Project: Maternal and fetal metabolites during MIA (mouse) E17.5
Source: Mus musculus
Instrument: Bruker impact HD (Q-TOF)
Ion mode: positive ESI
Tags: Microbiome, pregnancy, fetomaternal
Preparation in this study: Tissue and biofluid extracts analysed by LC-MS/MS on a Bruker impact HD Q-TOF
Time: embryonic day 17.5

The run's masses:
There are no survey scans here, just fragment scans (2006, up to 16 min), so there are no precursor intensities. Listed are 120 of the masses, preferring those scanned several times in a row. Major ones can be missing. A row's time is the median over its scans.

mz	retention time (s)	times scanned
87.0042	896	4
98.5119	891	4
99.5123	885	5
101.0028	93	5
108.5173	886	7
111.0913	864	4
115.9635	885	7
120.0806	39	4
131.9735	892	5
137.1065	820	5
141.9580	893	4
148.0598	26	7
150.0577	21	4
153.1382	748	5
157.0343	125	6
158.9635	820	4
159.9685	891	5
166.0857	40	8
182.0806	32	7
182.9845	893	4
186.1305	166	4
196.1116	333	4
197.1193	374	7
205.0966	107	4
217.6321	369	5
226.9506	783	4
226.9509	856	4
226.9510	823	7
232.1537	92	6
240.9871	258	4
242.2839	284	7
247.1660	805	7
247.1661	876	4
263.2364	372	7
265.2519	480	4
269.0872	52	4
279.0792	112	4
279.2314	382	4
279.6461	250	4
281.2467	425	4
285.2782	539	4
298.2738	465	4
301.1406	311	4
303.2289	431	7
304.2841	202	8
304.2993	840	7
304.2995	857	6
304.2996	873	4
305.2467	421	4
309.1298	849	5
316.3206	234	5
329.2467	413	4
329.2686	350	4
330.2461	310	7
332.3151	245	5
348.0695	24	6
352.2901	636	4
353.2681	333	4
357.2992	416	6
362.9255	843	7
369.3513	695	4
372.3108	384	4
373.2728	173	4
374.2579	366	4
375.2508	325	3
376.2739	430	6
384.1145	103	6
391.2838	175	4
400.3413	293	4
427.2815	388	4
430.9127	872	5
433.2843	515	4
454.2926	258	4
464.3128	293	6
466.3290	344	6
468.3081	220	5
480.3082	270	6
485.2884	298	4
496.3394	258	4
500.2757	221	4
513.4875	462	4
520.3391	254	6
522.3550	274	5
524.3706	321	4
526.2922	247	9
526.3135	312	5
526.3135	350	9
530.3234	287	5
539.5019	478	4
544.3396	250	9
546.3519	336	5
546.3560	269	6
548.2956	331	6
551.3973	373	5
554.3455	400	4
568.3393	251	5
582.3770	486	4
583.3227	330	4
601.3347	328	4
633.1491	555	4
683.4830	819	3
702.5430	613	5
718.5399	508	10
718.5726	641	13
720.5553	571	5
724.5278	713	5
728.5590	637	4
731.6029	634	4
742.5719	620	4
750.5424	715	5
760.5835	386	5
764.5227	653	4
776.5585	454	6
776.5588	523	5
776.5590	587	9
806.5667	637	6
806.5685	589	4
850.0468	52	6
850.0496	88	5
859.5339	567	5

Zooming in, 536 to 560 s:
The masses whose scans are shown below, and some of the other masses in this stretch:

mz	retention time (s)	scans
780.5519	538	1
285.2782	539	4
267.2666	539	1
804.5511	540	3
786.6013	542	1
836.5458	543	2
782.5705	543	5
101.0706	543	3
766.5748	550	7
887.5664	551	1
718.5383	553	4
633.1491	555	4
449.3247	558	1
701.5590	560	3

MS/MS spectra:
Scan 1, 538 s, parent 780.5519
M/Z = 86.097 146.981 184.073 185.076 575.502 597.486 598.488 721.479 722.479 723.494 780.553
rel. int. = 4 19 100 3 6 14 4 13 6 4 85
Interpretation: Tentative composition C42H80NNaO8P+. Estimated probability 0.62. Likely class: Glycerophospholipids.
Assigned peaks: m/z 86.097 C5H12N+; m/z 146.981 C2H5NaO4P+; m/z 721.479 C39H71NaO8P+ (loss of C3H9N); m/z 780.553 C42H80NNaO8P+ precursor

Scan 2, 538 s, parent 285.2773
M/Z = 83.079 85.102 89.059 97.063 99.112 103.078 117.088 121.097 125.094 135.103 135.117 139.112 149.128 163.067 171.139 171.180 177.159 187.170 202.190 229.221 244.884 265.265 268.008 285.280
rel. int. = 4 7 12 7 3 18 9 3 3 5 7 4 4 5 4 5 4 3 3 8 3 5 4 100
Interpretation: Small ions: 89.059 C4H9O2+, 85.102 C6H13+. Possible markers: 89.059 (polyethylene glycol unit).

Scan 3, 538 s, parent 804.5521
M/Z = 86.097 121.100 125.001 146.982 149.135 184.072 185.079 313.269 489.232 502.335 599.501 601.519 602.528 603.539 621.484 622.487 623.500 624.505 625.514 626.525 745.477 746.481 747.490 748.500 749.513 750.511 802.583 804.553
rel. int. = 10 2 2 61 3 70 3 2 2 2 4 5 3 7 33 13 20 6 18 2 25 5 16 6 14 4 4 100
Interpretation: Composition C44H80NNaO8P+; not identified further. Estimated probability 0.98. Likely class: Glycerophospholipids.
Assigned peaks: m/z 86.097 C5H12N+; m/z 146.982 C2H5NaO4P+; m/z 185.079 C9H13O4+; m/z 745.477 C41H71NaO8P+ (loss of C3H9N); m/z 747.490 C41H73NaO8P+ (loss of C3H7N); m/z 749.513 C43H74O8P+; m/z 804.553 C44H80NNaO8P+ precursor

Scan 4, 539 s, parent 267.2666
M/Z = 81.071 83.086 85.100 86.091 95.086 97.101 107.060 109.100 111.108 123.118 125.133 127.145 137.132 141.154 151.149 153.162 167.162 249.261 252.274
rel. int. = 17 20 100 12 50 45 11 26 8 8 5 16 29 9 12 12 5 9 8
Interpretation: Small ions: 137.132 C10H17+, 125.133 C9H17+, 109.100 C8H13+, 97.101 C7H13+, 83.086 C6H11+.

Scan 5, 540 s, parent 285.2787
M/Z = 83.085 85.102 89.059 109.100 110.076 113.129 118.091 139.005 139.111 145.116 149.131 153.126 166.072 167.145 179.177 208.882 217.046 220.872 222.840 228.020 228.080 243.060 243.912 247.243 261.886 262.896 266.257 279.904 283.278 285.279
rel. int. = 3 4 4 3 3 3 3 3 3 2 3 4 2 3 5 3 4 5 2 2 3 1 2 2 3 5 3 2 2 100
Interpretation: Tentative composition C18H37O2+.

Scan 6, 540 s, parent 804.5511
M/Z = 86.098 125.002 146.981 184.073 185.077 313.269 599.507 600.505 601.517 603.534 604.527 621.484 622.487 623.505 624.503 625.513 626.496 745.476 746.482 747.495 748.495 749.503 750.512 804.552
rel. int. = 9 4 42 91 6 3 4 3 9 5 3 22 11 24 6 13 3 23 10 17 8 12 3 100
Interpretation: Probably PC 38:7, C46H78NO8P, as [M+H]+. This scan alone may not settle the call. Estimated probability 0.88.
Assigned peaks: m/z 184.073 C5H15NO4P+; m/z 601.517 C39H69O4+; m/z 603.534 C39H71O4+; m/z 623.505 C44H65NO+•; m/z 745.476 C43H70O8P+ (loss of C3H9N); m/z 747.495 C43H72O8P+ (loss of C3H7N); m/z 804.552 C46H79NO8P+ precursor

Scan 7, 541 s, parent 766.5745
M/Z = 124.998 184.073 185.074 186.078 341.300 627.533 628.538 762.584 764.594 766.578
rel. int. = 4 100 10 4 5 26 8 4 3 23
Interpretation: Composition C44H81NO7P+; not identified further. Estimated probability 1.00. Likely class: Glycerophospholipids.
Assigned peaks: m/z 184.073 C5H15NO4P+; m/z 627.533 C41H71O4+; m/z 766.578 C44H81NO7P+ precursor

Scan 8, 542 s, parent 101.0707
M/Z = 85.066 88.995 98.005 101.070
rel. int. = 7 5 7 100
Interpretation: Tentative composition C4H9N2O+.

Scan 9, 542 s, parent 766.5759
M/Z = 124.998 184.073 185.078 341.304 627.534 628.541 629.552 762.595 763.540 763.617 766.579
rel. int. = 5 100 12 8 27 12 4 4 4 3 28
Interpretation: Level 3: PC O-36:5 | C44H80NO7P | [M+H]+.
Assigned peaks: m/z 184.073 C5H15NO4P+; m/z 341.304 C21H41O3+; m/z 627.534 C41H71O4+; m/z 628.541 C37H75NO4P+; m/z 766.579 C44H81NO7P+ precursor

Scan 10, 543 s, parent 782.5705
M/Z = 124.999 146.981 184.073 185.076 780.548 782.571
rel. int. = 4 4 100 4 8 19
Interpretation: Tentative composition C44H81NO8P+. Estimated probability 0.70. Likely class: Glycerophospholipids.
Assigned peaks: m/z 184.073 C5H15NO4P+; m/z 782.571 C44H81NO8P+ precursor

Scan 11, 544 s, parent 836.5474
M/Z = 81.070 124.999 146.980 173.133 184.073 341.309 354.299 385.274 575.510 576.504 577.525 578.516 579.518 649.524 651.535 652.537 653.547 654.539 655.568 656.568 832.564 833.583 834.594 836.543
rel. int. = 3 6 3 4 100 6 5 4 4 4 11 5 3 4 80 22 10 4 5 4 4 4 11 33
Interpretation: C46H79NO10P+; most likely C46H78NO10P as [M+H]+. No structure assigned. Estimated probability 0.95. Likely class: Glycerophospholipids.
Assigned peaks: m/z 124.999 C2H6O4P+; m/z 184.073 C5H15NO4P+; m/z 354.299 C21H40NO3+; m/z 653.547 C43H73O4+; m/z 836.543 C46H79NO10P+ precursor

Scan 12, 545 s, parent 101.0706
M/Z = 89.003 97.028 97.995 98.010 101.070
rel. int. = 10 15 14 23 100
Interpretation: Tentative composition C4H9N2O+. This scan alone may not settle the call.

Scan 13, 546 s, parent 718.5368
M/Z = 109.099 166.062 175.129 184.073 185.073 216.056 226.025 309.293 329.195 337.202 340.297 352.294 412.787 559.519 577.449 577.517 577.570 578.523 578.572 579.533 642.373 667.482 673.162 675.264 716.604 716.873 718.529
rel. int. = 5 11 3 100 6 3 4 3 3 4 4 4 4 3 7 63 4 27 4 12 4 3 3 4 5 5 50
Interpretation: Composition C39H77NO8P+; not identified further. Estimated probability 1.00. Likely class: Glycerophospholipids.
Assigned peaks: m/z 166.062 C5H13NO3P+; m/z 184.073 C5H15NO4P+; m/z 340.297 C24H38N+; m/z 577.517 C37H69O4+; m/z 579.533 C37H71O4+; m/z 718.529 C39H77NO8P+ precursor

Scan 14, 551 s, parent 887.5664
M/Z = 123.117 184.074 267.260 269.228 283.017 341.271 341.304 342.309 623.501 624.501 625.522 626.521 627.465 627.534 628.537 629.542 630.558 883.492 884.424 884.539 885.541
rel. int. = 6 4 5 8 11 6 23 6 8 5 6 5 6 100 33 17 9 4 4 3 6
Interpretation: C47H84O13P+; most likely C47H83O13P as [M+H]+. No structure assigned. Estimated probability 0.94. Likely class: Glycerophospholipids.
Assigned peaks: m/z 123.117 C9H15+; m/z 341.304 C21H41O3+; m/z 627.534 C41H71O4+

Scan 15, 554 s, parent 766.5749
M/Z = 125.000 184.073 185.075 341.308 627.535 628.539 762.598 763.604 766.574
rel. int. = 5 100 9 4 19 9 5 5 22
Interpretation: ether phosphatidylcholine; PC O-36:5; C44H80NO7P; [M+H]+.
Assigned peaks: m/z 125.000 C2H6O4P+; m/z 184.073 C5H15NO4P+; m/z 627.535 C41H71O4+; m/z 766.574 C44H81NO7P+ precursor

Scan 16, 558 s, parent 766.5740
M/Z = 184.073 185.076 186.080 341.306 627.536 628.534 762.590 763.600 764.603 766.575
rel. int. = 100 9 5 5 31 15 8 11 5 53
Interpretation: Level 3: PC O-36:5 | C44H80NO7P | [M+H]+.
Assigned peaks: m/z 184.073 C5H15NO4P+; m/z 627.536 C41H71O4+; m/z 766.575 C44H81NO7P+ precursor

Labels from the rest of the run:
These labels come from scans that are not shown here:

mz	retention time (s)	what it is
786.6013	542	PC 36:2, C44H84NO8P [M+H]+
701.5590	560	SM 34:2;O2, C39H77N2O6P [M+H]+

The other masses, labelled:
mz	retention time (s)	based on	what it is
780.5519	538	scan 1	tentatively C42H80NNaO8P+
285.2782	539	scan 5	tentatively C18H37O2+
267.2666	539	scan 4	no label
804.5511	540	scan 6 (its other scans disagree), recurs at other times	likely PC 38:7, C46H78NO8P [M+H]+ (perhaps background, or a peak's tail)
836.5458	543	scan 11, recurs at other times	probably C46H78NO10P [M+H]+ (perhaps background, or a peak's tail)
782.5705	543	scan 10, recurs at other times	tentatively C44H81NO8P+ (perhaps background, or a peak's tail)
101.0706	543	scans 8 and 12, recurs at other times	tentatively C4H9N2O+ (perhaps background, or a peak's tail)
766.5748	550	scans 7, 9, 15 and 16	PC O-36:5, C44H80NO7P [M+H]+
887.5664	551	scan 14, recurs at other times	probably C47H83O13P [M+H]+ (perhaps background, or a peak's tail)
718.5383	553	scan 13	C39H77NO8P+
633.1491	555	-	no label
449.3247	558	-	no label